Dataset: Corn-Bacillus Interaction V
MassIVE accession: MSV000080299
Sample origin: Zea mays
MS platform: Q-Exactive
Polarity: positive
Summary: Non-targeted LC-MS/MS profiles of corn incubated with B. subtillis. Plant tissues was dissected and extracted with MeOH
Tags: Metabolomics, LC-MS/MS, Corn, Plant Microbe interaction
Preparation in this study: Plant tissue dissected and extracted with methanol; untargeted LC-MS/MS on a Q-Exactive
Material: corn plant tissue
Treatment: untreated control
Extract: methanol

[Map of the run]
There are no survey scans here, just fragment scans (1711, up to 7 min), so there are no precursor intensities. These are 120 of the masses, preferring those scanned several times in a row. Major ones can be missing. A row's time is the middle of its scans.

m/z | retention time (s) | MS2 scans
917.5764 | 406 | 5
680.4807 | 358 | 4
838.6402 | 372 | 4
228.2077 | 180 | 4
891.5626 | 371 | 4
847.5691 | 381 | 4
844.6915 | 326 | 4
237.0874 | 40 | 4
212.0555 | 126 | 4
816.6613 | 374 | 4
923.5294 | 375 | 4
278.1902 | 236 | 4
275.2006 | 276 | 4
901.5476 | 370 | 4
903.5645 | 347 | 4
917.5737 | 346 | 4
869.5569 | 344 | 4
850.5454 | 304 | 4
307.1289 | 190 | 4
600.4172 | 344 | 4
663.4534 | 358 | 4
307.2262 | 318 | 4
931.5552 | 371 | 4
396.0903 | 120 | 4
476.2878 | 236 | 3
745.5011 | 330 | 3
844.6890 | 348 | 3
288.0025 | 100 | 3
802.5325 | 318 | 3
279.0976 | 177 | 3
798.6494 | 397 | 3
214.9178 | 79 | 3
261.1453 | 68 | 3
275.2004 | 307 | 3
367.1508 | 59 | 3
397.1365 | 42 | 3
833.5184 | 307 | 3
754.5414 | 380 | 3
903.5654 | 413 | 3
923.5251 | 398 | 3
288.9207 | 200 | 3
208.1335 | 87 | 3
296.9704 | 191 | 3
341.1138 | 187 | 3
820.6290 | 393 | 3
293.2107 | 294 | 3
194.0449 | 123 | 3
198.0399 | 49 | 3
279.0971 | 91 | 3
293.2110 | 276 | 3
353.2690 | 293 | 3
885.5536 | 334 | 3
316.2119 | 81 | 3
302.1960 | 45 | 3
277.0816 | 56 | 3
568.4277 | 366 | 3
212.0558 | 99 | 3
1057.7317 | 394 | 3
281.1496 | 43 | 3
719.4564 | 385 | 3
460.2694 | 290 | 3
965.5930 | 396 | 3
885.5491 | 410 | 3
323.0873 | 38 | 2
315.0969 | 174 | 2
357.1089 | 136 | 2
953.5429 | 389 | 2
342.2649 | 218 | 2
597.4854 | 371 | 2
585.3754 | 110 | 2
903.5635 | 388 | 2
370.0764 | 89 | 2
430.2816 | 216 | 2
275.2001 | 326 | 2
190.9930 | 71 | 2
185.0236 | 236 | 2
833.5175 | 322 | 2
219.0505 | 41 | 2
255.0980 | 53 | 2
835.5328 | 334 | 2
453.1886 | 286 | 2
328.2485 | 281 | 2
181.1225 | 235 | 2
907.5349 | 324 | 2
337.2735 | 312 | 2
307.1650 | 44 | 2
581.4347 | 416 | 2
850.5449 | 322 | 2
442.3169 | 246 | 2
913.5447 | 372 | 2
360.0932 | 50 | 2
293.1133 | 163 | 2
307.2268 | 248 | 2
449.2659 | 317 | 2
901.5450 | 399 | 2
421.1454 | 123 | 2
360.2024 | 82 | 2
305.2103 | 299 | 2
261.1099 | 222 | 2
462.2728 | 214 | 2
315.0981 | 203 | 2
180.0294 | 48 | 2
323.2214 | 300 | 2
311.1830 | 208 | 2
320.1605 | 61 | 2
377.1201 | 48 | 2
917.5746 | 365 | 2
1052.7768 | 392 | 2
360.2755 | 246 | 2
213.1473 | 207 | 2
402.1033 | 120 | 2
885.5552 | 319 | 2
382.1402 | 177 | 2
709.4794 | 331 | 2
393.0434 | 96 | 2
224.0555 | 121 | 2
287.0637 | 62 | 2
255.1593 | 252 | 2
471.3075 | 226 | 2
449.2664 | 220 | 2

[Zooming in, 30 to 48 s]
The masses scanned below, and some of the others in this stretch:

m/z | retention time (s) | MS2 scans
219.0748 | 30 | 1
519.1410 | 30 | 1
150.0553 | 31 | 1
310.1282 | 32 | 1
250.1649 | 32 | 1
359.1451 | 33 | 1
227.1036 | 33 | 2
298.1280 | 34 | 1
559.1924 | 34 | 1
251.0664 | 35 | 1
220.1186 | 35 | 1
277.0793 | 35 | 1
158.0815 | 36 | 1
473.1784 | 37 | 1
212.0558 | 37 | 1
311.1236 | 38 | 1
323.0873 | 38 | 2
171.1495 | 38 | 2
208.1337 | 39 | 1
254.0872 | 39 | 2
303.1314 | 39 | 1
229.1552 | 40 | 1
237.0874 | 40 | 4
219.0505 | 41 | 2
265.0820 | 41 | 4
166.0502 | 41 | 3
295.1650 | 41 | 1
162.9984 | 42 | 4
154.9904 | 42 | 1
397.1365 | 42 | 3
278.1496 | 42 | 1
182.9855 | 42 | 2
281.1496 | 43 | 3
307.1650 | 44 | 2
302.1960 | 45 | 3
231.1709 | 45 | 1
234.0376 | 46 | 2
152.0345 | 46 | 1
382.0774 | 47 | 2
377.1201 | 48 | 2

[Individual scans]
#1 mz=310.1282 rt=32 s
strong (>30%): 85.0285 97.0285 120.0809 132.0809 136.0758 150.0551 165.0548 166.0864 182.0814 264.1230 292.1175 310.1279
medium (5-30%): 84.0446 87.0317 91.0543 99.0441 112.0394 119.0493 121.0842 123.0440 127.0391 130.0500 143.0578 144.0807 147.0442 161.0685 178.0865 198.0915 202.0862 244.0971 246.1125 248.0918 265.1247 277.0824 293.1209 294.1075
The ion is C15H20NO6+. (p = 1.00). Likely class: Carboxylic acids and derivatives.
Peak formulas, by exact mass: m/z 310.1279 C15H20NO6+ precursor | m/z 292.1175 C15H18NO5+ loss of H2O | m/z 264.1230 C14H18NO4+ loss of CH2O2 | m/z 248.0918 C13H14NO4+ loss of C2H6O2 | m/z 246.1125 C14H16NO3+ loss of CH2O2 + H2O | m/z 244.0971 C14H14NO3+ | m/z 202.0862 C12H12NO2+ | m/z 198.0915 C13H12NO+ | m/z 182.0814 C9H12NO3+ | m/z 178.0865 C10H12NO2+ | m/z 166.0864 C9H12NO2+ | m/z 165.0548 C9H9O3+ | m/z 150.0551 C8H8NO2+ | m/z 147.0442 C9H7O2+ | m/z 144.0807 C10H10N+ | m/z 136.0758 C8H10NO+ | m/z 132.0809 C9H10N+ | m/z 130.0500 C5H8NO3+ | m/z 127.0391 C6H7O3+ | m/z 123.0440 C7H7O2+ | m/z 120.0809 C8H10N+ | m/z 119.0493 C8H7O+ | m/z 112.0394 C5H6NO2+ | m/z 99.0441 C5H7O2+ | m/z 97.0285 C5H5O2+ | m/z 91.0543 C7H7+ | m/z 85.0285 C4H5O2+ | m/z 84.0446 C4H6NO+

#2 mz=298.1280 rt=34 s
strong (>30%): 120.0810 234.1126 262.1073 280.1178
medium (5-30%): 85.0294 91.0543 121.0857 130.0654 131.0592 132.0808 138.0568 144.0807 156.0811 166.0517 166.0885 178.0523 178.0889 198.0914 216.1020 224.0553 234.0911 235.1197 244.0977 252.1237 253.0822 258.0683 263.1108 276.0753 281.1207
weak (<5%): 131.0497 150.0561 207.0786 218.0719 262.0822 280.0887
C14H20NO6+; most likely C14H19NO6 as [M+H]+. No structure assigned. (p = 0.95). Likely class: Carboxylic acids and derivatives.
Peak formulas, by exact mass: m/z 280.1178 C14H18NO5+ loss of H2O | m/z 262.1073 C14H16NO4+ loss of 2 H2O | m/z 252.1237 C13H18NO4+ loss of CH2O2 | m/z 244.0977 C14H14NO3+ loss of 3 H2O | m/z 235.1197 C13H17NO3+• | m/z 234.1126 C13H16NO3+ loss of CH2O2 + H2O | m/z 224.0553 C10H10NO5+ loss of C4H10O | m/z 216.1020 C13H14NO2+ | m/z 198.0914 C13H12NO+ | m/z 156.0811 C11H10N+ | m/z 150.0561 C8H8NO2+ | m/z 144.0807 C10H10N+ | m/z 132.0808 C9H10N+ | m/z 130.0654 C9H8N+ | m/z 120.0810 C8H10N+ | m/z 91.0543 C7H7+ | m/z 85.0294 C4H5O2+
Ranked candidates for C14H19NO6 [M+H]+: O=C(O)C(Cc1ccccc1)NCC1(O)OCC(O)C1O (0.24) | O=C(O)C(Cc1ccccc1)NCC(=O)C(O)C(O)CO (0.19) | none of these (0.57)

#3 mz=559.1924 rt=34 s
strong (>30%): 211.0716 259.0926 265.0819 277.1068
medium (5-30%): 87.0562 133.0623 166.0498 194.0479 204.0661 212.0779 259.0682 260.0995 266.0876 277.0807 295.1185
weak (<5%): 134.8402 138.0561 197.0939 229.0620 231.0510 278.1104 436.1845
Ranked ion formulas (unconfirmed): C27H31N2O11+, score 0.11. Fragments with one fitting formula: 87.0562 C3H7N2O+.

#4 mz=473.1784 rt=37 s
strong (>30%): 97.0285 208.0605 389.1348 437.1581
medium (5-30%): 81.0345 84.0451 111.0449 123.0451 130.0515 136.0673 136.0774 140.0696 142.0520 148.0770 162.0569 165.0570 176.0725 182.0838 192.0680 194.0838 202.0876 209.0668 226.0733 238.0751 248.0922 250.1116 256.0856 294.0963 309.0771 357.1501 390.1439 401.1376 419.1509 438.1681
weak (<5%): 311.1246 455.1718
C20H29N2O11+; most likely C20H28N2O11 as [M+H]+. No structure assigned. (p = 0.97). Likely class: Carboxylic acids and derivatives.
Peak formulas, by exact mass: m/z 437.1581 C20H25N2O9+ loss of 2 H2O | m/z 401.1376 C20H21N2O7+ | m/z 390.1439 C19H22N2O7+• | m/z 389.1348 C19H21N2O7+ | m/z 357.1501 C12H25N2O10+ | m/z 311.1246 C14H19N2O6+ | m/z 309.0771 C18H13O5+ | m/z 294.0963 C14H16NO6+ | m/z 256.0856 C14H12N2O3+• | m/z 248.0922 C13H14NO4+ | m/z 238.0751 C14H10N2O2+• | m/z 208.0605 C10H10NO4+ | m/z 202.0876 C12H12NO2+ | m/z 182.0838 C12H10N2+• | m/z 165.0570 C12H7N+• | m/z 140.0696 C7H10NO2+ | m/z 130.0515 C8H6N2+• | m/z 123.0451 C7H7O2+ | m/z 111.0449 C6H7O2+ | m/z 97.0285 C5H5O2+ | m/z 84.0451 C4H6NO+ | m/z 81.0345 C5H5O+
Ranked candidates for C20H28N2O11 [M+H]+: O=C(CCC(NCC(=O)C(O)C(O)C(O)CO)C(=O)O)NC(Cc1ccc(O)cc1)C(=O)O (in silico) (0.12) | none of these (0.88)

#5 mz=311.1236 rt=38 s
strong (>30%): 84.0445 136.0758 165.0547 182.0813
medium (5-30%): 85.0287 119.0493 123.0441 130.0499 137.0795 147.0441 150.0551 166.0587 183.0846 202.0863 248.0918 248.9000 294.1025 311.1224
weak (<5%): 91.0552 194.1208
Glutamyltyrosine, C14H18N2O6, [M+H]+, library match (level 2). SMILES NC(CCC(O)=NC(Cc1ccc(O)cc1)C(=O)O)C(=O)O. Class: Organic acids and derivatives > Carboxylic acids and derivatives.
Peak formulas, by exact mass: m/z 311.1224 C14H19N2O6+ precursor | m/z 248.0918 C13H14NO4+ loss of CH5NO2 | m/z 202.0863 C12H12NO2+ | m/z 182.0813 C9H12NO3+ | m/z 165.0547 C9H9O3+ (*C(Cc1ccc(O)cc1)C(=O)O) | m/z 147.0441 C9H7O2+ | m/z 136.0758 C8H10NO+ tyrosine immonium | m/z 130.0499 C5H8NO3+ | m/z 123.0441 C7H7O2+ | m/z 119.0493 C8H7O+ | m/z 84.0445 C4H6NO+

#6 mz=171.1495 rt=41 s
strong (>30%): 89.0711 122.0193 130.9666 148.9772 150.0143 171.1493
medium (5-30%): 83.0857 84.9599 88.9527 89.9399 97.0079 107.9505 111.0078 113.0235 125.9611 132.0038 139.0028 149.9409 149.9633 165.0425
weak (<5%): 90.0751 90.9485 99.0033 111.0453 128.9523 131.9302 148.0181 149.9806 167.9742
Best ion formula, uncertain: C9H19N2O+. This spectrum alone may not be enough to confirm it. Much of the strong signal is not assigned to this ion.

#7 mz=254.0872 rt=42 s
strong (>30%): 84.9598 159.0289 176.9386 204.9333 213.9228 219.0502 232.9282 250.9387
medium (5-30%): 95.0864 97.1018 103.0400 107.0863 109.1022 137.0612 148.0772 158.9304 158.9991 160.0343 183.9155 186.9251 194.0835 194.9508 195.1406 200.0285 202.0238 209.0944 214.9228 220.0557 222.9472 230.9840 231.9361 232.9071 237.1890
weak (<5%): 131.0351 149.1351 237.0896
C8H16NO8+; most likely C8H12O8 as [M+NH4]+. No structure assigned. Much of the strong signal is not assigned to this ion.

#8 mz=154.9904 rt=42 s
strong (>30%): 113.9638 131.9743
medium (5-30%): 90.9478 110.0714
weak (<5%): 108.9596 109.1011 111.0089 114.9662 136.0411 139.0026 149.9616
Likely inorganic or metal-containing ion. (p = 0.80)

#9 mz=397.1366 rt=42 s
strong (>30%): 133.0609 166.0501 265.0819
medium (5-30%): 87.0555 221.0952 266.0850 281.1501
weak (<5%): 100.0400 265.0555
Ranked ion formulas (unconfirmed): C16H21N4O8+, score 0.13. Fragments with one fitting formula: 87.0555 C3H7N2O+.

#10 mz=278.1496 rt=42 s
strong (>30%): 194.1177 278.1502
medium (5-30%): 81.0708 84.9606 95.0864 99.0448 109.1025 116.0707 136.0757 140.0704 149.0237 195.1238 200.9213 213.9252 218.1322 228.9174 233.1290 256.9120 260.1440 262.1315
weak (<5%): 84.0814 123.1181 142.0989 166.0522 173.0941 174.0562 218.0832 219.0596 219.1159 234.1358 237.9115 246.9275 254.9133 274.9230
Ranked ion formulas (unconfirmed): C14H20N3O3+, score 0.30. Mass differences fit CH3NO to 233.1290. Fragments with one fitting formula: 116.0707 C5H10NO2+, 99.0448 C5H7O2+, 95.0864 C7H11+, 81.0708 C6H9+.

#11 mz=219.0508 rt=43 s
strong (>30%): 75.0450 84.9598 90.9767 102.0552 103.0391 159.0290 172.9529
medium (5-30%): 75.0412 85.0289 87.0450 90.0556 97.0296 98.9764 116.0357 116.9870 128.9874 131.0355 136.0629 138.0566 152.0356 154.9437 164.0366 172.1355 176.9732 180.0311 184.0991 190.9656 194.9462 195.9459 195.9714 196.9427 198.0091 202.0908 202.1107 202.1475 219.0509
Appears at about the same time as scan 7, and the two masses fit one molecule, C8H12O8, as [M+NH4]+ there and [M+H-H2O]+ here. So this ion is probably C8H11O7+.

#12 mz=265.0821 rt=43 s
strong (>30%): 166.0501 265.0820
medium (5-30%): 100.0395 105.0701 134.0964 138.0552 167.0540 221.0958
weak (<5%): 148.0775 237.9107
C12H13N2O5+; most likely C12H12N2O5 as [M+H]+. No structure assigned. (p = 0.81).
Peak formulas, by exact mass: m/z 265.0820 C12H13N2O5+ precursor | m/z 166.0501 C8H8NO3+ loss of C4H5NO2 | m/z 138.0552 C7H8NO2+ | m/z 134.0964 C9H12N+ | m/z 105.0701 C8H9+ | m/z 100.0395 C4H6NO2+

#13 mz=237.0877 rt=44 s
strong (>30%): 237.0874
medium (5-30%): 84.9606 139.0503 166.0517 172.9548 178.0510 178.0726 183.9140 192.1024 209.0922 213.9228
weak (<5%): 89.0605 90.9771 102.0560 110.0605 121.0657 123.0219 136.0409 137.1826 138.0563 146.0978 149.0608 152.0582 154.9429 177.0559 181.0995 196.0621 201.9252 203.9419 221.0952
Best ion formula, uncertain: C11H13N2O4+. This scan alone may not settle the call.

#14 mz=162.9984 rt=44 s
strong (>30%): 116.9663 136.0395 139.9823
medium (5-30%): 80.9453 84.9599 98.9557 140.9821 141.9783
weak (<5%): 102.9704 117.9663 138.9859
Likely inorganic or metal-containing ion. (p = 0.80)

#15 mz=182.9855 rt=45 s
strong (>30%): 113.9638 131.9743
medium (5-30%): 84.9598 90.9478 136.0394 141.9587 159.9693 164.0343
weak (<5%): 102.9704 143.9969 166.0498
Likely inorganic or metal-containing ion. (p = 0.80)

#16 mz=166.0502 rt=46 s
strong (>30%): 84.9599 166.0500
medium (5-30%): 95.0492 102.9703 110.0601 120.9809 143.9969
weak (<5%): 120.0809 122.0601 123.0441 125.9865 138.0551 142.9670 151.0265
Probably not a sample metabolite as such: calcium adduct ion, CaC2H12N3O3+. (p = 0.59)

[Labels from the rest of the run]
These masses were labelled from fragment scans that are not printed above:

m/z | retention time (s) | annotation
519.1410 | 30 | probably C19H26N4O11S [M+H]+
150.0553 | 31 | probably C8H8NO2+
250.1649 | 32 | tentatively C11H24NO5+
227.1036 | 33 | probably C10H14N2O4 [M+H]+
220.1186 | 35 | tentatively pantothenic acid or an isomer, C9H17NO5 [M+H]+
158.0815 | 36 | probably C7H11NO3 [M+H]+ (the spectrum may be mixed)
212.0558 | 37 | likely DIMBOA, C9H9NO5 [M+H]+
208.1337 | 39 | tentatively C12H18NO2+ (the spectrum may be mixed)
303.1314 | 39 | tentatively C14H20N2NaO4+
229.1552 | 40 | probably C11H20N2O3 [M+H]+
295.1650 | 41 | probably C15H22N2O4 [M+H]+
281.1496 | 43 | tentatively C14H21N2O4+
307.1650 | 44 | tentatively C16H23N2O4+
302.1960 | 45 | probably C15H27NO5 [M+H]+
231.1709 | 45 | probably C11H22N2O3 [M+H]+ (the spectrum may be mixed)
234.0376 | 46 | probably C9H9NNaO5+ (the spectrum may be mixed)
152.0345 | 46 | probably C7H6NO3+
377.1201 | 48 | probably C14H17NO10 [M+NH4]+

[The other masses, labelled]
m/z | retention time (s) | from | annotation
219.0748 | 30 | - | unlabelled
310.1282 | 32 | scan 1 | C15H20NO6+
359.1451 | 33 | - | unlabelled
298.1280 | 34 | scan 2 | probably C14H19NO6 [M+H]+
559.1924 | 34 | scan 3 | unlabelled
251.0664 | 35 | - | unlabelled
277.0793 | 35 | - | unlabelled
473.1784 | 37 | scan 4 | probably C20H28N2O11 [M+H]+
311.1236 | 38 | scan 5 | putatively Glutamyltyrosine, C14H18N2O6 [M+H]+
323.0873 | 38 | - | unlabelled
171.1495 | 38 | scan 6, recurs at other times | tentatively C9H19N2O+ (the spectrum may be mixed) (perhaps background, or a peak's tail)
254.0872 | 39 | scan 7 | probably C8H12O8 [M+NH4]+ (the spectrum may be mixed)
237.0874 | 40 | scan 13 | tentatively C11H13N2O4+
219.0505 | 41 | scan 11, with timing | probably [M+H-H2O]+ of the molecule that gives 254.0872 (C8H12O8)
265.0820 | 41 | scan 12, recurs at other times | probably C12H12N2O5 [M+H]+ (perhaps background, or a peak's tail)
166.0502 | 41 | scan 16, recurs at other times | probably a calcium adduct ion (perhaps background, or a peak's tail)
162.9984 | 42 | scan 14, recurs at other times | probably an inorganic or metal-containing ion (perhaps background, or a peak's tail)
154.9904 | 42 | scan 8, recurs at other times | probably an inorganic or metal-containing ion (perhaps background, or a peak's tail)
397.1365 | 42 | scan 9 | unlabelled
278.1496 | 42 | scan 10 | unlabelled
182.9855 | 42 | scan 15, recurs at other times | probably an inorganic or metal-containing ion (perhaps background, or a peak's tail)
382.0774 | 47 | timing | probably [M+Na]+ of the molecule that gives 377.1201 (C14H17NO10)

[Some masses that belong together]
- At 39 s, 2 masses probably come from one molecule, C8H12O8: 254.0872 [M+NH4]+ and 219.0505 [M+H-H2O]+.
- At 48 s, 2 masses probably come from one molecule, C14H17NO10: 377.1201 [M+NH4]+ and 382.0774 [M+Na]+.